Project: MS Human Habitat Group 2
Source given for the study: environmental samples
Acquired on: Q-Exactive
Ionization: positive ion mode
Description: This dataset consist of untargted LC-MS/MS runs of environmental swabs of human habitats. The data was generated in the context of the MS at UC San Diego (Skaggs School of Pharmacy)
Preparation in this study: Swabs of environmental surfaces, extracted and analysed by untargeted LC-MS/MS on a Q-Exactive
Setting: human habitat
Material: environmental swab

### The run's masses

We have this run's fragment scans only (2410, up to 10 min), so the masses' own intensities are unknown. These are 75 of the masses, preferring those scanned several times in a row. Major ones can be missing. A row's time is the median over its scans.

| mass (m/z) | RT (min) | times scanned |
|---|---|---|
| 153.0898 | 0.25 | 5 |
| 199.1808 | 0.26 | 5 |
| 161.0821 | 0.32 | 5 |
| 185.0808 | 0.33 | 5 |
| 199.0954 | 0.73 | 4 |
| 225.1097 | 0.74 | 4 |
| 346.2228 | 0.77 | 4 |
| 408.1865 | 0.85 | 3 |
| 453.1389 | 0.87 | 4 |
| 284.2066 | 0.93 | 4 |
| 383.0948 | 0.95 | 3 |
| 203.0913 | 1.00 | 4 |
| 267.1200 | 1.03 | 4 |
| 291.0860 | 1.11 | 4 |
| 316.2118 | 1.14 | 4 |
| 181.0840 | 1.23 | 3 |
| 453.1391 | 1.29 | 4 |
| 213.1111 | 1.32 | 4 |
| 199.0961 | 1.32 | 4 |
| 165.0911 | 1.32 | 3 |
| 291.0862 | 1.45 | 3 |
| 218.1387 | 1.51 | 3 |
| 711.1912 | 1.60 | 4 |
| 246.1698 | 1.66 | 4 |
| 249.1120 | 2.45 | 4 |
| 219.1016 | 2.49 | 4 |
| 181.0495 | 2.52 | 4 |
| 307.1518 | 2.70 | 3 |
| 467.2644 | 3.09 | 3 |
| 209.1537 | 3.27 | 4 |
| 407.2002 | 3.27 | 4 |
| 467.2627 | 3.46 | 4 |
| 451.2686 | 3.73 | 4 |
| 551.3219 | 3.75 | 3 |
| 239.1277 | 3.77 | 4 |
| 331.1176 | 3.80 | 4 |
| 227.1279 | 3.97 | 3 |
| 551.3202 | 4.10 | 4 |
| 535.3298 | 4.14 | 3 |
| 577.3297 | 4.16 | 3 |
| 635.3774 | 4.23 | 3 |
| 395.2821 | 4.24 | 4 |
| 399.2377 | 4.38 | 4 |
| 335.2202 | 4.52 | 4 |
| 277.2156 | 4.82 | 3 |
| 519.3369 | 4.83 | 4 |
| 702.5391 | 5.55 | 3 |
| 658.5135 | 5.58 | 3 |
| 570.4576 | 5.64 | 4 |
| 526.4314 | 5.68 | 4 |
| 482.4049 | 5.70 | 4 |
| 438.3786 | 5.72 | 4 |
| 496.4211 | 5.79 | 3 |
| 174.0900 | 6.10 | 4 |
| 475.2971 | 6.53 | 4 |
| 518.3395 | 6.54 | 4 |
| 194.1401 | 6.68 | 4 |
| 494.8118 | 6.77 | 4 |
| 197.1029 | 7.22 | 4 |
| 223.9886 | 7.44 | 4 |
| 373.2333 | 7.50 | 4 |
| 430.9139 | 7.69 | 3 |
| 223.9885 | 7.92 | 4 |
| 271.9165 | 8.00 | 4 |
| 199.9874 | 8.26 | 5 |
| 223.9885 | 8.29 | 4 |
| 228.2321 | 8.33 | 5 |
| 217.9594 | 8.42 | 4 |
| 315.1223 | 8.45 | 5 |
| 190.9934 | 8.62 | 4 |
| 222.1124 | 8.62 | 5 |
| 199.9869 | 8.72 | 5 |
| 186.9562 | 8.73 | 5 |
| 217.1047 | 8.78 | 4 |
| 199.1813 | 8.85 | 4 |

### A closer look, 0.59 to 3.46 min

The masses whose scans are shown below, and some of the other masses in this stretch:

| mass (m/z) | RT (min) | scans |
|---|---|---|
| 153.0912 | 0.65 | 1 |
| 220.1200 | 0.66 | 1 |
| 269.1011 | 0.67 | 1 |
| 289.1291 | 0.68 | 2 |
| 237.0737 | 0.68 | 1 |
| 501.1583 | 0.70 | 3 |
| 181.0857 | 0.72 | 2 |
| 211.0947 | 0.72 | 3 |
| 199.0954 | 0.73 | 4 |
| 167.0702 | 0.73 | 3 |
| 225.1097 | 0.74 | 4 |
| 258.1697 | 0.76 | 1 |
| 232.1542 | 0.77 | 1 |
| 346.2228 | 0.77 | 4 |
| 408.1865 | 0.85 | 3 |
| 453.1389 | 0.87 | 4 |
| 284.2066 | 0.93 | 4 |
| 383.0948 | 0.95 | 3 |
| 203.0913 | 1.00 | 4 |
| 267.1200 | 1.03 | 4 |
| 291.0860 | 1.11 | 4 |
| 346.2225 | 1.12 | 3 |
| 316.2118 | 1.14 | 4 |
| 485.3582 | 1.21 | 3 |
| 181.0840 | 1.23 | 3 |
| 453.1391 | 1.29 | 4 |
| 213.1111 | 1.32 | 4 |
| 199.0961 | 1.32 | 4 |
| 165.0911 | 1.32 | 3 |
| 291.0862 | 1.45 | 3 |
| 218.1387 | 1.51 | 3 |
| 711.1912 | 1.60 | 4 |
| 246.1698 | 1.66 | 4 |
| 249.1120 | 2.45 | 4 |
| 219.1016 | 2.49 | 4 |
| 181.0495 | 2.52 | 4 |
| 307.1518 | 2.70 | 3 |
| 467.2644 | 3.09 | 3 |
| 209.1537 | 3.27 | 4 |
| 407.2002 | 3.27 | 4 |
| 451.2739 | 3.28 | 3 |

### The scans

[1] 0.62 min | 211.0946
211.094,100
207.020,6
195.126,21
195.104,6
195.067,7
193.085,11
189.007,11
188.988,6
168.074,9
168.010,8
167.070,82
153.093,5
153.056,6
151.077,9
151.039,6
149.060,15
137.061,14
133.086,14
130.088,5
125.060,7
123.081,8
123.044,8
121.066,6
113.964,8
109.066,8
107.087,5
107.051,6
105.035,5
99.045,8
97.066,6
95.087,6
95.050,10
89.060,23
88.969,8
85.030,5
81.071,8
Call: Tentative composition C9H16NaO4+. Another ion of the same compound would help confirm this.

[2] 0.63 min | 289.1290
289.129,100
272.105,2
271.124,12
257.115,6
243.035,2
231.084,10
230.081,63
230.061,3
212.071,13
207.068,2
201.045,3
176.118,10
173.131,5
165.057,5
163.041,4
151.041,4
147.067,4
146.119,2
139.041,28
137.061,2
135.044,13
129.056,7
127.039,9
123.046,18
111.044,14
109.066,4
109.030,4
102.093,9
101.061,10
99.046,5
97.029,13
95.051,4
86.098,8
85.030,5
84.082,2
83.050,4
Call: Tentative composition C14H17N4O3+. This scan alone may not settle the call. (p = 0.89).
Peaks:
- m/z 97.029 C5H5O2+ (C9H12N4O lost)
- m/z 109.030 C6H5O2+ (C8H12N4O lost)
- m/z 111.044 C6H7O2+ (C8H10N4O lost)
- m/z 127.039 C6H7O3+ (C8H10N4 lost)
- m/z 135.044 C8H7O2+ (C6H10N4O lost)
- m/z 147.067 C7H7N4+ (C7H10O3 lost)
- m/z 176.118 C10H14N3+ (C4H3NO3 lost)
- m/z 212.071 C13H10NO2+ (CH7N3O lost)
- m/z 230.081 C13H12NO3+ (CH5N3 lost)
- m/z 289.129 C14H17N4O3+ (precursor)

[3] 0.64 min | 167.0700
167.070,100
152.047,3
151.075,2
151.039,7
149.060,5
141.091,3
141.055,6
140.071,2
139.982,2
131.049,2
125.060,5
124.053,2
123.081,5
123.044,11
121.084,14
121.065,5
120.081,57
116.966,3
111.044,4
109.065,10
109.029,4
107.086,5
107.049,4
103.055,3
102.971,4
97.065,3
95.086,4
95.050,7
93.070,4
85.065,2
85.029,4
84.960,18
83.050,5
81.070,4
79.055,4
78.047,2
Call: By mass alone: 125.060 C7H9O2+, 123.044 C7H7O2+, 121.065 C8H9O+, 111.044 C6H7O2+, 109.065 C7H9O+, 109.029 C6H5O2+, 107.086 C8H11+, 107.049 C7H7O+, 97.065 C6H9O+, 95.086 C7H11+, 95.050 C6H7O+, 93.070 C7H9+, 85.029 C4H5O2+, 83.050 C5H7O+, 81.070 C6H9+, 79.055 C6H7+. No confident formula. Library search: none.

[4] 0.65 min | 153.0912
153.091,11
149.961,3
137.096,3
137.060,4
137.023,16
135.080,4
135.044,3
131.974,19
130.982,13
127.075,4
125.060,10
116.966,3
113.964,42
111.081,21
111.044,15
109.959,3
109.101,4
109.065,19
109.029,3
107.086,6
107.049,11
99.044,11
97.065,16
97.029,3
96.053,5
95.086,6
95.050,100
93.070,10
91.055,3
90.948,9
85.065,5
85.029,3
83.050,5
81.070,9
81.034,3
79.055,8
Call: Ion C9H13O2+, likely [M+H]+ of C9H12O2; structure open. (p = 0.70).
Peaks:
- m/z 79.055 C6H7+ (C3H6O2 lost)
- m/z 81.070 C6H9+ (C3H4O2 lost)
- m/z 83.050 C5H7O+ (C4H6O lost)
- m/z 85.065 C5H9O+ (C4H4O lost)
- m/z 93.070 C7H9+ (C2H4O2 lost)
- m/z 95.050 C6H7O+ (C3H6O lost)
- m/z 95.086 C7H11+ (C2H2O2 lost)
- m/z 97.065 C6H9O+ (C3H4O lost)
- m/z 99.044 C5H7O2+ (C4H6 lost)
- m/z 107.049 C7H7O+ (C2H6O lost)
- m/z 107.086 C8H11+ (CH2O2 lost)
- m/z 109.065 C7H9O+ (C2H4O lost)
- m/z 111.044 C6H7O2+ (C3H6 lost)
- m/z 111.081 C7H11O+ (C2H2O lost)
- m/z 125.060 C7H9O2+ (C2H4 lost)
- m/z 153.091 C9H13O2+ (precursor)

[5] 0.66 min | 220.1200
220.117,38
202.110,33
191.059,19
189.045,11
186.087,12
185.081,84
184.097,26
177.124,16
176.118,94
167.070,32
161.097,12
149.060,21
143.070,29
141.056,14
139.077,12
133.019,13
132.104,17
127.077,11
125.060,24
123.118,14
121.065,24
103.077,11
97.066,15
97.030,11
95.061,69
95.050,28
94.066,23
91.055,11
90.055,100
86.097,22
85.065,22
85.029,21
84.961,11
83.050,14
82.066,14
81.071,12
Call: Precursor loses H2O to 202.110. By mass alone: 95.061 C5H7N2+, 90.055 C3H8NO2+, 86.097 C5H12N+, 85.065 C5H9O+, 85.029 C4H5O2+. Possible markers: 86.097 (leucine or isoleucine immonium). No confident formula. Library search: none.

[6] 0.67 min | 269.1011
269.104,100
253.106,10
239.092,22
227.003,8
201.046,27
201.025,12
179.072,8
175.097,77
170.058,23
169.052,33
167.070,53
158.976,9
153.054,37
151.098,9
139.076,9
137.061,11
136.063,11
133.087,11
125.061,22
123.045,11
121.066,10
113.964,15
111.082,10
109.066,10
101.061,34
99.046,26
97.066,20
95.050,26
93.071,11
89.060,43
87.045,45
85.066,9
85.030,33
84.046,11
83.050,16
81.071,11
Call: Tentative composition C13H17O6+.

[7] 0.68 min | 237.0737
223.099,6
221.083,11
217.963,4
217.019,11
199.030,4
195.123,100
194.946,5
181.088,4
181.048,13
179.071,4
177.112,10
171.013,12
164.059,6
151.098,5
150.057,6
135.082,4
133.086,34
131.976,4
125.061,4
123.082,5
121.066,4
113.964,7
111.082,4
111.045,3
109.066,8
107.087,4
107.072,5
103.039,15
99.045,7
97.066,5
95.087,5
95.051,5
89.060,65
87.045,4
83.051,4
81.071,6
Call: By mass alone: 103.039 C4H7O3+, 99.045 C5H7O2+, 89.060 C4H9O2+. Possible markers: 89.060 (polyethylene glycol unit). No confident formula. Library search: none.

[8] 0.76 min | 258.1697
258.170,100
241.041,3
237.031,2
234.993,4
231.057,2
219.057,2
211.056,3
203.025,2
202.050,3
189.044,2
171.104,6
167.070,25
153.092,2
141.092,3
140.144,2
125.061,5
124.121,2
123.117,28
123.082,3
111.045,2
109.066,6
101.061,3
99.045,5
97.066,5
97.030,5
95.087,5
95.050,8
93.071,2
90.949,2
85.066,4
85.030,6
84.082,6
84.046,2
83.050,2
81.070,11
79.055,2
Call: Tentative composition C13H24NO4+.

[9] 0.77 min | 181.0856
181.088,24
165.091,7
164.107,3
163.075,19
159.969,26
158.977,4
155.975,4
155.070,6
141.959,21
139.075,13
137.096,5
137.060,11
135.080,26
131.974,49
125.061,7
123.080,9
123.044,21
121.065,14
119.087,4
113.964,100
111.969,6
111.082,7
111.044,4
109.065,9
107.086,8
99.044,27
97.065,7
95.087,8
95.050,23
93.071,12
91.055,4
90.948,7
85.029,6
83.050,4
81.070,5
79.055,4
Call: Tentative composition C10H13O3+. Some main peaks are unassigned, so the spectrum may be mixed.

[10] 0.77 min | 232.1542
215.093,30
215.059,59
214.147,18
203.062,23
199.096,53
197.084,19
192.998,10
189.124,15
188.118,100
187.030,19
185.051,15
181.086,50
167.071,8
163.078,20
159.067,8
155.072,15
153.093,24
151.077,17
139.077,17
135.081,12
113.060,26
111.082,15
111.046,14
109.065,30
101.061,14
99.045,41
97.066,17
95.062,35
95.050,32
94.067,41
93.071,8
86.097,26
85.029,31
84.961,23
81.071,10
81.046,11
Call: Tentative composition C11H22NO4+. Some main peaks are unassigned, so the spectrum may be mixed.

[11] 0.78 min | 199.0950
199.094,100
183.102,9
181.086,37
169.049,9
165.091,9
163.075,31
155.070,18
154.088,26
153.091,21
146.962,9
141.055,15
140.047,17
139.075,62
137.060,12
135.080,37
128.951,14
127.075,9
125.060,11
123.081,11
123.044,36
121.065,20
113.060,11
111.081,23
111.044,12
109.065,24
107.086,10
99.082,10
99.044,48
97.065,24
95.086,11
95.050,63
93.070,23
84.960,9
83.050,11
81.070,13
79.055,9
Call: Precursor loses H2O to 181.086, 2 H2O to 163.075, CH2O2 to 153.091, C2H4O2 to 139.075. By mass alone: 123.044 C7H7O2+, 121.065 C8H9O+, 113.060 C6H9O2+, 111.081 C7H11O+, 111.044 C6H7O2+, 109.065 C7H9O+, 107.086 C8H11+, 99.044 C5H7O2+, 97.065 C6H9O+, 95.086 C7H11+, 95.050 C6H7O+, 93.070 C7H9+, 79.055 C6H7+. No confident formula. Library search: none.

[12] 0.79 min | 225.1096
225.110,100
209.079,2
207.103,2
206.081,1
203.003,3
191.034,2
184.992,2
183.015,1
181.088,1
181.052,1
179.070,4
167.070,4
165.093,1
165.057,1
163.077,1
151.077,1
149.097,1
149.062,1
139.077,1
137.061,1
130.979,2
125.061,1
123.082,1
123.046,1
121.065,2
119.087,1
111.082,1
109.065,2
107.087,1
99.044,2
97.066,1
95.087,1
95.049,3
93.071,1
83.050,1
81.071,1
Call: Tentative composition C10H18NaO4+. This scan alone may not settle the call.

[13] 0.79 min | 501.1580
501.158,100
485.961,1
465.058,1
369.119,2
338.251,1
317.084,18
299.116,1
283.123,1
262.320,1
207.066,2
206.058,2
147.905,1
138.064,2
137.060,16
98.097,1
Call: Tentative composition C20H30NaO13+. (p = 0.62).
Peaks:
- m/z 137.060 C8H9O2+
- m/z 206.058 C11H10O4+•
- m/z 207.066 C11H11O4+
- m/z 317.084 C11H18NaO9+ (C9H12O4 lost)
- m/z 369.119 C17H21O9+
- m/z 501.158 C20H30NaO13+ (precursor)
Candidates for C20H30O13 [M+Na]+, with the chance of each:
- Kelampayoside A, COc1cc(OC2OC(COC3OCC(O)(CO)C3O)C(O)C(O)C2O)cc(OC)c1OC, p=0.19
- something else, p=0.81

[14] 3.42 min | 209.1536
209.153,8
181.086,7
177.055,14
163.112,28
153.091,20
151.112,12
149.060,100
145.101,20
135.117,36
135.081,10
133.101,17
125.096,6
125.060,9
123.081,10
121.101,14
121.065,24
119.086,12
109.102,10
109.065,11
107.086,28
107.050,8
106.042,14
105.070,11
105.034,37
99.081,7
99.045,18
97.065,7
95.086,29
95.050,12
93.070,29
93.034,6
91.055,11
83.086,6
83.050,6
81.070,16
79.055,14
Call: Ion C13H21O2+, likely [M+H]+ of C13H20O2; structure open. (p = 0.82).
Peaks:
- m/z 79.055 C6H7+ (C7H14O2 lost)
- m/z 81.070 C6H9+ (C7H12O2 lost)
- m/z 83.050 C5H7O+ (C8H14O lost)
- m/z 83.086 C6H11+ (C7H10O2 lost)
- m/z 91.055 C7H7+ (C6H14O2 lost)
- m/z 93.034 C6H5O+ (C7H16O lost)
- m/z 93.070 C7H9+ (C6H12O2 lost)
- m/z 95.050 C6H7O+ (C7H14O lost)
- m/z 95.086 C7H11+ (C6H10O2 lost)
- m/z 97.065 C6H9O+ (C7H12O lost)
- m/z 99.045 C5H7O2+ (C8H14 lost)
- m/z 99.081 C6H11O+ (C7H10O lost)
- m/z 105.034 C7H5O+
- m/z 105.070 C8H9+ (C5H12O2 lost)
- m/z 106.042 C7H6O+•
- m/z 107.050 C7H7O+ (C6H14O lost)
- m/z 107.086 C8H11+ (C5H10O2 lost)
- m/z 109.065 C7H9O+ (C6H12O lost)
- m/z 109.102 C8H13+ (C5H8O2 lost)
- m/z 119.086 C9H11+ (C4H10O2 lost)
- m/z 121.065 C8H9O+ (C5H12O lost)
- m/z 125.060 C7H9O2+ (C6H12 lost)
- m/z 133.101 C10H13+ (C3H8O2 lost)
- m/z 135.117 C10H15+ (C3H6O2 lost)
- m/z 145.101 C11H13+
- m/z 151.112 C10H15O+ (C3H6O lost)
- m/z 153.091 C9H13O2+ (C4H8 lost)
- m/z 163.112 C11H15O+ (C2H6O lost)
- m/z 209.153 C13H21O2+ (precursor)
Candidates for C13H20O2 [M+H]+, with the chance of each:
- CC(=O)C=CC12OC1(C)CCCC2(C)C, p=0.07
- CC1=CC(=O)CC(C)(C)C1C=CC(C)O, p=0.06
- something else, p=0.87

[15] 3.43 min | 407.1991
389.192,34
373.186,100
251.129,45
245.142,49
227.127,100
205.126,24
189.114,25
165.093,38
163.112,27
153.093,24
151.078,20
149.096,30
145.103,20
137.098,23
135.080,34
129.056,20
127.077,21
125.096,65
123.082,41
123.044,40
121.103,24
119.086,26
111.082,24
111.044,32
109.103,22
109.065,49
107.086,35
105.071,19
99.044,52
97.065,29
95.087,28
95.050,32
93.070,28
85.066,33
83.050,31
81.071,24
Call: By mass alone: 119.086 C9H11+, 111.044 C6H7O2+, 109.065 C7H9O+, 107.086 C8H11+, 99.044 C5H7O2+, 97.065 C6H9O+, 95.050 C6H7O+, 93.070 C7H9+, 85.066 C5H9O+, 83.050 C5H7O+. No confident formula. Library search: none.

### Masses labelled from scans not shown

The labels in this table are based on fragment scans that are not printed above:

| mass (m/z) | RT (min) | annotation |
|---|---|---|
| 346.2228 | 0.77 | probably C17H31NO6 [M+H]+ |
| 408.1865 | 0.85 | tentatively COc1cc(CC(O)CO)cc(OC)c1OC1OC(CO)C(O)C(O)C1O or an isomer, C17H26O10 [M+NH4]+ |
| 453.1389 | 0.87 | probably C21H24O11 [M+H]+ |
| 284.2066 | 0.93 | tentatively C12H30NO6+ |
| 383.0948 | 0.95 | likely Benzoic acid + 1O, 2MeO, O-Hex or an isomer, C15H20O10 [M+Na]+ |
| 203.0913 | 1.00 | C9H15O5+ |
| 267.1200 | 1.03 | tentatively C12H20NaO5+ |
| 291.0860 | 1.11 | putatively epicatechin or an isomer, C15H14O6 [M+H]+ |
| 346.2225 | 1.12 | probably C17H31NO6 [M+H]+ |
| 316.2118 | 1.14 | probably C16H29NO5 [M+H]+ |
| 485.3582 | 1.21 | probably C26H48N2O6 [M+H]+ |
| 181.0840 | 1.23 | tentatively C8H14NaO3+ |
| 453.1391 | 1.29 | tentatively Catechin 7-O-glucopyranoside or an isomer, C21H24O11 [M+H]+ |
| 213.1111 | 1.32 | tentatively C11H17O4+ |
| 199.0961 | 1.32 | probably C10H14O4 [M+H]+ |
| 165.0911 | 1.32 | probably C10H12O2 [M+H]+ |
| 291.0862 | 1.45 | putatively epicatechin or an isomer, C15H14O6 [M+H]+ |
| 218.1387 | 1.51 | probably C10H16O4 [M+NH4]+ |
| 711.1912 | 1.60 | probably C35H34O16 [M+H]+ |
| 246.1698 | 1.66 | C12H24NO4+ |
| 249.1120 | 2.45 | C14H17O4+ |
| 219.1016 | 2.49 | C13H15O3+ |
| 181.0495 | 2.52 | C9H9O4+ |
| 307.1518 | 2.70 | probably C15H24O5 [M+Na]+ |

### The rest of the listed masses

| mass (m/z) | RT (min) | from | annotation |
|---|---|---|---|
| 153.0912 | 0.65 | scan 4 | probably C9H12O2 [M+H]+ |
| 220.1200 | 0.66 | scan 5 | not assigned |
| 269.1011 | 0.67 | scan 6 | tentatively C13H17O6+ |
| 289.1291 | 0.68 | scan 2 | tentatively C14H17N4O3+ |
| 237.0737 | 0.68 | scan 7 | not assigned |
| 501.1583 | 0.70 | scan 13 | tentatively C20H30NaO13+ |
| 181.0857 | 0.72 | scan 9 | tentatively C10H13O3+ (the spectrum may be mixed) |
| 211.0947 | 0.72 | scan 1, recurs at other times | tentatively C9H16NaO4+ (perhaps background, or a peak's tail) |
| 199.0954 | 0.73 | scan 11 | not assigned |
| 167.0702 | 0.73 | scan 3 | not assigned |
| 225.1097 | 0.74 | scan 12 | tentatively C10H18NaO4+ |
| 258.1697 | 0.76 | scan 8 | tentatively C13H24NO4+ |
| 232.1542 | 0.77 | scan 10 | tentatively C11H22NO4+ (the spectrum may be mixed) |
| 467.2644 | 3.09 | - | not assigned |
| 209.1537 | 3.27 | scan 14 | probably C13H20O2 [M+H]+ |
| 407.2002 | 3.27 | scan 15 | not assigned |
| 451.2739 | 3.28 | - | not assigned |